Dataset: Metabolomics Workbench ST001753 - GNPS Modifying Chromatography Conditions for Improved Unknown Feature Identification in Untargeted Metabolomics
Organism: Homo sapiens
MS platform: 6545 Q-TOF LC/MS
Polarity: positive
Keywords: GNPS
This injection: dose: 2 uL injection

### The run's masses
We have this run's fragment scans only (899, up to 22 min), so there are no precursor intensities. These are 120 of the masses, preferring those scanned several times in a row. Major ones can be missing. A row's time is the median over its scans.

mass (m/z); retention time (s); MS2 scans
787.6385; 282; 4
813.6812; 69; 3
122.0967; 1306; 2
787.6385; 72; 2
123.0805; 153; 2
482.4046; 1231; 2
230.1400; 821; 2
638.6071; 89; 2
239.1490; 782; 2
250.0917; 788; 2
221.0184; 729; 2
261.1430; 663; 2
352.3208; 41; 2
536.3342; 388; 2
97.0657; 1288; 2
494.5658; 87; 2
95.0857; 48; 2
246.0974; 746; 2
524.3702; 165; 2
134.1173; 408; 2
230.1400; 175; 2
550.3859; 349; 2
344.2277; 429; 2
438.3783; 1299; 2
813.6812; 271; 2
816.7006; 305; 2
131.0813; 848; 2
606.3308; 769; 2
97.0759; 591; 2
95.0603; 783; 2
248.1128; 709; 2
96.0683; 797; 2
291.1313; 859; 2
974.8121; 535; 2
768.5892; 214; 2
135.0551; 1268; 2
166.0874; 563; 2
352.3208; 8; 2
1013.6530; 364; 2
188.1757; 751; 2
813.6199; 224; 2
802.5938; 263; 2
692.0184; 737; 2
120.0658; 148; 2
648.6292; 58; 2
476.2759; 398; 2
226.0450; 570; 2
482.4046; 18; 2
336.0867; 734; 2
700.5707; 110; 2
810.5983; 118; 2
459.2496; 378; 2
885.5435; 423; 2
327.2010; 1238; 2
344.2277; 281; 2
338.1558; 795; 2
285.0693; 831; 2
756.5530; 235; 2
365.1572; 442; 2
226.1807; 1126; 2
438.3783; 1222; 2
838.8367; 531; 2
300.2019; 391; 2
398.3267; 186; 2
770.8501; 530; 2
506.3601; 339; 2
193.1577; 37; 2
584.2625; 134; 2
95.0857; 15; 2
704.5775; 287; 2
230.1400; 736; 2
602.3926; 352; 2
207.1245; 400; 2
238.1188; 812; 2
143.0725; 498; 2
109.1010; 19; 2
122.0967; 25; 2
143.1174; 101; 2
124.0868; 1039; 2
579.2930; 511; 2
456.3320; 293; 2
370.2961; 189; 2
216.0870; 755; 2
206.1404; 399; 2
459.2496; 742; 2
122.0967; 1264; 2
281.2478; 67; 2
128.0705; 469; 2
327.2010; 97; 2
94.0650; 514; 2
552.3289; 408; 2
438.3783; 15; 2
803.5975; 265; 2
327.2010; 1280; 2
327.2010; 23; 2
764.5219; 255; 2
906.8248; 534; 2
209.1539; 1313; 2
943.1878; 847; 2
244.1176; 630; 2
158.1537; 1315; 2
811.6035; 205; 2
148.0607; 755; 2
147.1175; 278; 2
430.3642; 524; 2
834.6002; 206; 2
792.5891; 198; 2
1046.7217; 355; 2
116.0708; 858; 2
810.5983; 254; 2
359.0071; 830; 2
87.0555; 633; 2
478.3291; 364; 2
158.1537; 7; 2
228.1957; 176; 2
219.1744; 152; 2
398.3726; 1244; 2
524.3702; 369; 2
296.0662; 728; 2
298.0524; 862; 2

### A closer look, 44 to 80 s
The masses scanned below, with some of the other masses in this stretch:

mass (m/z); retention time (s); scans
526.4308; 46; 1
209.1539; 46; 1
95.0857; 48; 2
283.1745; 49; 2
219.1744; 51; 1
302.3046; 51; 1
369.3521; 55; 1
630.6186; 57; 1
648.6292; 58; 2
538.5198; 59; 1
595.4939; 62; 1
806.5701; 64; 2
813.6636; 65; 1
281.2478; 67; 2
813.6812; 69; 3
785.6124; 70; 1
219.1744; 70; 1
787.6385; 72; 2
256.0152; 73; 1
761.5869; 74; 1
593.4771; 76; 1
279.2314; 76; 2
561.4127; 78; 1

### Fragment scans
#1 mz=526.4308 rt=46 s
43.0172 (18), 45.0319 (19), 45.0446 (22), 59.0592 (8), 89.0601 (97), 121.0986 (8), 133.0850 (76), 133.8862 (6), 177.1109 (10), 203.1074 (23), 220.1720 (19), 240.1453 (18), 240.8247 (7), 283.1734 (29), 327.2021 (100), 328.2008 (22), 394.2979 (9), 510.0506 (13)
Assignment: Ion formula probably C27H60NO8+. This spectrum alone may not be enough to confirm it.
Assigned peaks: 43.0172 = C2H3O+; 203.1074 = C13H15O2+; 327.2021 = C14H31O8+
Ranked candidates for C27H56O8 [M+NH4]+: CCCCCCCCCCCCCOCCOCCOCCOCCOCCOCCOCCO (0.07); CCCCCCCCCCCC(C)OCCOCCOCCOCCOCCOCCOCCO (in silico) (0.06); CC(C)CCCCCCCCCCOCCOCCOCCOCCOCCOCCOCCO (0.03); other (0.84)

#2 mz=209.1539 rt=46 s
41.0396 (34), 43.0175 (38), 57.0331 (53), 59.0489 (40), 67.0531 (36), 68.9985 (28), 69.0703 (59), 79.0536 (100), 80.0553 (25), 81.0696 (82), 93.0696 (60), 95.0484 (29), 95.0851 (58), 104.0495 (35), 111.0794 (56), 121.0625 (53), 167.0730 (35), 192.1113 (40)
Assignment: Composition C13H21O2+; not identified further.
Assigned peaks: 41.0396 = C3H5+; 43.0175 = C2H3O+; 57.0331 = C3H5O+; 59.0489 = C3H7O+; 69.0703 = C5H9+; 79.0536 = C6H7+; 81.0696 = C6H9+; 93.0696 = C7H9+; 95.0484 = C6H7O+; 95.0851 = C7H11+

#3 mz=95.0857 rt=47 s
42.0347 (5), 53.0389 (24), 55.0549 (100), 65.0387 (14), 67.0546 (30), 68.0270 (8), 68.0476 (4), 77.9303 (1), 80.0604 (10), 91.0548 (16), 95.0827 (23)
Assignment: Composition C7H11+; not identified further.
Assigned peaks: 53.0389 = C4H5+ (loss of C3H6); 55.0549 = C4H7+ (loss of C3H4); 65.0387 = C5H5+ (loss of C2H6); 67.0546 = C5H7+ (loss of C2H4)

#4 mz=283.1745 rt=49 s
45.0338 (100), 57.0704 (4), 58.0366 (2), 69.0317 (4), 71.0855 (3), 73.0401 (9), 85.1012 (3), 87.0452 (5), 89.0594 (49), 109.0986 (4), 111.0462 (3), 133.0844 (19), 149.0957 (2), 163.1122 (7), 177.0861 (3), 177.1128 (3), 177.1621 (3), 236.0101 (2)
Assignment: [M+H]+ of C12H26O7: Hexaethylene glycol, OCCOCCOCCOCCOCCOCCO, or an isomer much like it. Likely class: Organooxygen compounds.
Assigned peaks: 45.0338 = C2H5O+; 57.0704 = C4H9+; 89.0594 = C4H9O2+; 163.1122 = C11H15O+
Ranked candidates for C12H26O7 [M+H]+: Hexaethylene glycol, OCCOCCOCCOCCOCCOCCO (0.47); other (0.53)

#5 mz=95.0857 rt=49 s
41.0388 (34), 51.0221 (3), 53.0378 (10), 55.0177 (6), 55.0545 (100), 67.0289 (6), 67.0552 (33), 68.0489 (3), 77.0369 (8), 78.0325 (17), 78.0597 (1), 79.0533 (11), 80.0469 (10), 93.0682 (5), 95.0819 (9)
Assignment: Composition C7H11+; not identified further. A better scan would help confirm this.
Assigned peaks: 41.0388 = C3H5+ (loss of C4H6); 53.0378 = C4H5+ (loss of C3H6); 55.0545 = C4H7+ (loss of C3H4); 79.0533 = C6H7+ (loss of CH4)

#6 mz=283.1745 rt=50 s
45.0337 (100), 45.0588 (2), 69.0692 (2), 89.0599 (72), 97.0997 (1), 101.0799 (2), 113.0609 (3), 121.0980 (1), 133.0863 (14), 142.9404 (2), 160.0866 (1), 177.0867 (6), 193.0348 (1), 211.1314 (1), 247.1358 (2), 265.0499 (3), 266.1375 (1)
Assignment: [M+H]+ of C12H26O7: Hexaethylene glycol, OCCOCCOCCOCCOCCOCCO, or an isomer much like it. Likely class: Organooxygen compounds.
Assigned peaks: 45.0337 = C2H5O+; 89.0599 = C4H9O2+; 133.0863 = C6H13O3+
Ranked candidates for C12H26O7 [M+H]+: Hexaethylene glycol, OCCOCCOCCOCCOCCOCCO (0.48); other (0.52)

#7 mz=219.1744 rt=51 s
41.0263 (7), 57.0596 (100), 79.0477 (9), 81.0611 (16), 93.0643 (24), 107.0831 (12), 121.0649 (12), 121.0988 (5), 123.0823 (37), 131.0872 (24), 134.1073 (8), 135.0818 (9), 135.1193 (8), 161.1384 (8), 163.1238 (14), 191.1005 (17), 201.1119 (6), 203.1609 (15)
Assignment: Ion formula probably C15H23O+. This spectrum alone may not be enough to confirm it. Much of the strong signal is not assigned to this ion.

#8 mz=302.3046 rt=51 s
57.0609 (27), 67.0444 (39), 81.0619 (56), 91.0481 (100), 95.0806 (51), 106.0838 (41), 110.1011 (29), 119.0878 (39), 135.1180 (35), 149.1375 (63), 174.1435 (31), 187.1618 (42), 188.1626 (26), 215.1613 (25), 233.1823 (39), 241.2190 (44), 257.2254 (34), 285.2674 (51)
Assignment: Ion formula probably C18H40NO2+. This spectrum alone may not be enough to confirm it. Much of the strong signal is not assigned to this ion.

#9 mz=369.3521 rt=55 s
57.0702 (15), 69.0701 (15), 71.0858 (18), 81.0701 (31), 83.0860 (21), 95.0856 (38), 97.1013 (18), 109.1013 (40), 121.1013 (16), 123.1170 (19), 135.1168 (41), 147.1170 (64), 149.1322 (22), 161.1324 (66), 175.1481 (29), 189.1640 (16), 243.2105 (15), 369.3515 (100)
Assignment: Composition C27H45+; not identified further. Likely class: Steroids and steroid derivatives.
Assigned peaks: 57.0702 = C4H9+; 69.0701 = C5H9+; 71.0858 = C5H11+; 81.0701 = C6H9+; 83.0860 = C6H11+; 95.0856 = C7H11+; 97.1013 = C7H13+; 109.1013 = C8H13+; 121.1013 = C9H13+; 123.1170 = C9H15+; 135.1168 = C10H15+; 147.1170 = C11H15+; 149.1322 = C11H17+; 161.1324 = C12H17+; 175.1481 = C13H19+; 189.1640 = C14H21+; 243.2105 = C18H27+; 369.3515 = C27H45+ precursor

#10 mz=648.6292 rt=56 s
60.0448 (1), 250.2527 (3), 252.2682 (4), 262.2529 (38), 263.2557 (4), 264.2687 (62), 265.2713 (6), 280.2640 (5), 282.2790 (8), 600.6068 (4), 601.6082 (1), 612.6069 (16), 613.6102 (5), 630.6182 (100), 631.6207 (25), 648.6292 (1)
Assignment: ceramide; Cer 42:2;O2; C42H81NO3; [M+H]+.
Assigned peaks: 252.2682 = C17H34N+; 262.2529 = C18H32N+; 264.2687 = C18H34N+; 280.2640 = C18H34NO+; 282.2790 = C18H36NO+; 600.6068 = C41H78NO+ (loss of CH4O2); 612.6069 = C42H78NO+ (loss of 2 H2O); 630.6182 = C42H80NO2+ (loss of H2O); 648.6292 = C42H82NO3+ precursor

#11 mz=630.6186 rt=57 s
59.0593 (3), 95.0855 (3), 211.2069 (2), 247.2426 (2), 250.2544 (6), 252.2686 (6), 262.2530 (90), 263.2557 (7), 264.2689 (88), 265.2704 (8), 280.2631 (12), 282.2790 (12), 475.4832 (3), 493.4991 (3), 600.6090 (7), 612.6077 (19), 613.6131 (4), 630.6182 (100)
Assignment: Appears at about the same time as scan 10, and the two masses fit one molecule, C42H81NO3, as [M+H]+ there and [M+H-H2O]+ here. So this ion is probably C42H80NO2+.
Assigned peaks: 252.2686 = C17H34N+; 262.2530 = C18H32N+; 264.2689 = C18H34N+; 280.2631 = C18H34NO+; 282.2790 = C18H36NO+; 600.6090 = C41H78NO+ (loss of CH2O); 612.6077 = C42H78NO+ (loss of H2O); 630.6182 = C42H80NO2+ precursor

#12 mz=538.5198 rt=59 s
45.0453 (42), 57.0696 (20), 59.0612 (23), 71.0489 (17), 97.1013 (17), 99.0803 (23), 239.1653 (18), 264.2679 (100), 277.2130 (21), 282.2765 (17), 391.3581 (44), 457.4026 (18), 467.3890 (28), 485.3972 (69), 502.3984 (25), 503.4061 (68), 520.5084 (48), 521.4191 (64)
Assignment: Ion formula probably C34H68NO3+. Much of the strong signal is not assigned to this ion.

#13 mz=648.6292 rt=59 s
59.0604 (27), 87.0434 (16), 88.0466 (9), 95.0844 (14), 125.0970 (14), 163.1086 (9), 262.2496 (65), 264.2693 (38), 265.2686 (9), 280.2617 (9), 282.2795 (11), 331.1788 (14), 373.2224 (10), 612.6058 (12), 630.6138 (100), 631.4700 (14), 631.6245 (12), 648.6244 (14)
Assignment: Fragments are those of a ceramide. Mass fits Cer 18:1;O2/24:1, C42H81NO3, as [M+H]+.
Assigned peaks: 87.0434 = C4H7O2+; 125.0970 = C8H13O+; 264.2693 = C18H34N+; 282.2795 = C18H36NO+; 612.6058 = C42H78NO+ (loss of 2 H2O); 648.6244 = C42H82NO3+ precursor

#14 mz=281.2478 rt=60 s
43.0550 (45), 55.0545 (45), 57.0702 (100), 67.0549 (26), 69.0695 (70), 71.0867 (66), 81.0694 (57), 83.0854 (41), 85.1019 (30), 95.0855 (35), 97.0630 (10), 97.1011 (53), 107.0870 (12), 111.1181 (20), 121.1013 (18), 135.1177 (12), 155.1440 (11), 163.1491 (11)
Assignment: Composition C18H33O2+; not identified further.
Assigned peaks: 43.0550 = C3H7+; 55.0545 = C4H7+; 57.0702 = C4H9+; 67.0549 = C5H7+; 69.0695 = C5H9+; 81.0694 = C6H9+; 83.0854 = C6H11+; 85.1019 = C6H13+; 95.0855 = C7H11+; 97.1011 = C7H13+; 121.1013 = C9H13+; 135.1177 = C10H15+; 155.1440 = C10H19O+; 163.1491 = C12H19+

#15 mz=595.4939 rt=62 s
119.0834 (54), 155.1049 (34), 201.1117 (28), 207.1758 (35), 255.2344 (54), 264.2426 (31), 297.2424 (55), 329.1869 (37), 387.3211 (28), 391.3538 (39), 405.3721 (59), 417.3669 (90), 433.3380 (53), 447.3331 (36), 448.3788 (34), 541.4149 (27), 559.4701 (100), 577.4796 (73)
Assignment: Ion formula probably C36H67O6+.

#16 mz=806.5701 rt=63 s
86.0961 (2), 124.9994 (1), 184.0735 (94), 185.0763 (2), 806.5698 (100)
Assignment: [M+H]+ of PC 38:6, C46H80NO8P.
Assigned peaks: 184.0735 = C5H15NO4P+; 806.5698 = C46H81NO8P+ precursor

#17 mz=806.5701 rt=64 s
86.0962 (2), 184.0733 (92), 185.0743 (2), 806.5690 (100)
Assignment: [M+H]+ of PC 38:6, C46H80NO8P.
Assigned peaks: 184.0733 = C5H15NO4P+; 806.5690 = C46H81NO8P+ precursor

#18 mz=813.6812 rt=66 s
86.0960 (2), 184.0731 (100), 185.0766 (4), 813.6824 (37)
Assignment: Ion C47H94N2O6P+, likely [M+H]+ of C47H93N2O6P; structure open. Likely class: Sphingolipids.
Assigned peaks: 184.0731 = C5H15NO4P+; 813.6824 = C47H94N2O6P+ precursor

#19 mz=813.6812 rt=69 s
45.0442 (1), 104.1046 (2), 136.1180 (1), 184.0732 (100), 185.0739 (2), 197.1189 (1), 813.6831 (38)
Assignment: Level 3: SM 42:2;O2 | C47H93N2O6P | [M+H]+. Sum composition; the individual chains are not resolved.
Assigned peaks: 184.0732 = C5H15NO4P+; 813.6831 = C47H94N2O6P+ precursor

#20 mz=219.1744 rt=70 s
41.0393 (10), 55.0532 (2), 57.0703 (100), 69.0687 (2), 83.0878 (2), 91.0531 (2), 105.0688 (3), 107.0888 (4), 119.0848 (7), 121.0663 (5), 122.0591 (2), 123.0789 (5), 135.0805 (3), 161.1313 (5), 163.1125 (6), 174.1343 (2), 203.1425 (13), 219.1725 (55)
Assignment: Tentative formulas, best first: C15H23O+, score 0.53. Assuming C15H23O+: assigned product ions: 203.1425 C14H19O+, 163.1125 C11H15O+, 119.0848 C9H11+, 57.0703 C4H9+, 41.0393 C3H5+. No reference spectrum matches.

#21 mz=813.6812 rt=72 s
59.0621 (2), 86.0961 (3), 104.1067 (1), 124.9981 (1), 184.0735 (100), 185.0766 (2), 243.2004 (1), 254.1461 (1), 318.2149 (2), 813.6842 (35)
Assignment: sphingomyelin; SM 42:2;O2; C47H93N2O6P; [M+H]+. Only the total of carbons and double bonds is known.
Assigned peaks: 184.0735 = C5H15NO4P+; 813.6842 = C47H94N2O6P+ precursor

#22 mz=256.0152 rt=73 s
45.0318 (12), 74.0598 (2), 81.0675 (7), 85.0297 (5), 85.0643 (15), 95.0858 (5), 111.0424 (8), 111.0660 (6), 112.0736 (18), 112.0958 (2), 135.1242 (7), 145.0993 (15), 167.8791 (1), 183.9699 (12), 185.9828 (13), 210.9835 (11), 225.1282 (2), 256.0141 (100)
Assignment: Ion formula probably C9H8Cl2N5+.

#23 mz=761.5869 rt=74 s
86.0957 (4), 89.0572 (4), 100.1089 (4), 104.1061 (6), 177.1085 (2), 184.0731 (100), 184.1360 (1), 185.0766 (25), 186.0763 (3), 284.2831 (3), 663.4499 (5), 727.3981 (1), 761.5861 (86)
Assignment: Likely the lipid PC 34:1 (C42H82NO8P, [M+H]+). What was isolated is the M+1 isotope of that ion.

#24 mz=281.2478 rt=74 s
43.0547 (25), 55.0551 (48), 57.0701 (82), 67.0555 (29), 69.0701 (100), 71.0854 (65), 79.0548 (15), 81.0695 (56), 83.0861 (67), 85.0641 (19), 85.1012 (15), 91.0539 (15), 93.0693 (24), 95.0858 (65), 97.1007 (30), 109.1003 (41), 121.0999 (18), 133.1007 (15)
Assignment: Composition C18H33O2+; not identified further.
Assigned peaks: 43.0547 = C3H7+; 55.0551 = C4H7+; 57.0701 = C4H9+; 69.0701 = C5H9+; 71.0854 = C5H11+; 79.0548 = C6H7+; 81.0695 = C6H9+; 83.0861 = C6H11+; 85.0641 = C5H9O+; 85.1012 = C6H13+; 91.0539 = C7H7+; 93.0693 = C7H9+; 95.0858 = C7H11+; 97.1007 = C7H13+; 109.1003 = C8H13+; 133.1007 = C10H13+

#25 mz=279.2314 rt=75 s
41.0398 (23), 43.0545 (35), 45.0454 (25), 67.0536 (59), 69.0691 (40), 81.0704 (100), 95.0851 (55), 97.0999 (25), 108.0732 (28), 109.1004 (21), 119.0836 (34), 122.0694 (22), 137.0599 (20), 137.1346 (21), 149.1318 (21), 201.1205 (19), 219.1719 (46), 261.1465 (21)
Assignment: Composition C18H31O2+; not identified further.
Assigned peaks: 43.0545 = C3H7+; 67.0536 = C5H7+; 69.0691 = C5H9+; 81.0704 = C6H9+; 95.0851 = C7H11+; 109.1004 = C8H13+; 137.0599 = C8H9O2+; 149.1318 = C11H17+

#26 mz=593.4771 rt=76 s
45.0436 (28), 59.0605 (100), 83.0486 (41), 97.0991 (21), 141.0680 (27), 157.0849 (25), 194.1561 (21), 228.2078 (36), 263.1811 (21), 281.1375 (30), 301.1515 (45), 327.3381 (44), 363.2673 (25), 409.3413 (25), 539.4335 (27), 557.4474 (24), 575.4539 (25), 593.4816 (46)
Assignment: Small ions: 59.0605 C2H7N2+. Formula: undetermined. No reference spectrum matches.

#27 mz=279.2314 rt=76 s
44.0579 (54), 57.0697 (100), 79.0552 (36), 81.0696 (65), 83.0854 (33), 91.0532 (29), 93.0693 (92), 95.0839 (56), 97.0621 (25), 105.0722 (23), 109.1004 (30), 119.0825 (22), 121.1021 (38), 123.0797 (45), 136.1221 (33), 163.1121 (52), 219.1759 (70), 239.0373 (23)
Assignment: Tentatively the lipid FA 18:3 (C18H30O2, [M+H]+).
Assigned peaks: 57.0697 = C4H9+; 79.0552 = C6H7+; 81.0696 = C6H9+; 83.0854 = C6H11+; 91.0532 = C7H7+; 93.0693 = C7H9+; 109.1004 = C8H13+; 121.1021 = C9H13+; 123.0797 = C8H11O+; 163.1121 = C11H15O+

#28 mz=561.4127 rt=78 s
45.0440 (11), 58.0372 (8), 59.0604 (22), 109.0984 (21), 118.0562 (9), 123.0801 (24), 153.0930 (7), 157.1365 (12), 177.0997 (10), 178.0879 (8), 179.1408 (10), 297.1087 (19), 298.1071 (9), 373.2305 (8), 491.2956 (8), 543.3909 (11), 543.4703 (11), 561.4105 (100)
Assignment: Small ions: 123.0801 C8H11O+, 59.0604 C2H7N2+. Formula: undetermined. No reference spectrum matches.

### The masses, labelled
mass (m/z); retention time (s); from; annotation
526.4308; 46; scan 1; tentatively C27H60NO8+
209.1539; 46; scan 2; C13H21O2+
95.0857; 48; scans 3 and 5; C7H11+
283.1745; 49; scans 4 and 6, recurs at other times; Hexaethylene glycol or an isomer, C12H26O7 [M+H]+, usually a lab contaminant (perhaps background, or a peak's tail)
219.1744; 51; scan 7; tentatively C15H23O+ (the spectrum may be mixed)
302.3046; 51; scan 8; tentatively C18H40NO2+ (the spectrum may be mixed)
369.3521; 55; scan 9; C27H45+
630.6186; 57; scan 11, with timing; probably [M+H-H2O]+ of the molecule that gives 648.6292 (Cer 42:2;O2)
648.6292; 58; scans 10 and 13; Cer 42:2;O2, C42H81NO3 [M+H]+
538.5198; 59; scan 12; tentatively C34H68NO3+ (the spectrum may be mixed)
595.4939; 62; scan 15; tentatively C36H67O6+
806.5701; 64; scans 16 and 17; PC 38:6, C46H80NO8P [M+H]+
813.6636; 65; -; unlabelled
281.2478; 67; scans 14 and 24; C18H33O2+
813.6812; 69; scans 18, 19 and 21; SM 42:2;O2, C47H93N2O6P [M+H]+
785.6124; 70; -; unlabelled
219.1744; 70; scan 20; unlabelled
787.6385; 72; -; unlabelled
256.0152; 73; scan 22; tentatively C9H8Cl2N5+
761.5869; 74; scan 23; perhaps an isotope peak of C42H83NO8P+
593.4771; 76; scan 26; unlabelled
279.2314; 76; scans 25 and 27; tentatively FA 18:3, C18H30O2 [M+H]+
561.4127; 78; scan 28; unlabelled

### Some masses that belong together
- At 58 s, 2 masses probably come from one molecule, Cer 42:2;O2 (C42H81NO3): 648.6292 [M+H]+ and 630.6186 [M+H-H2O]+.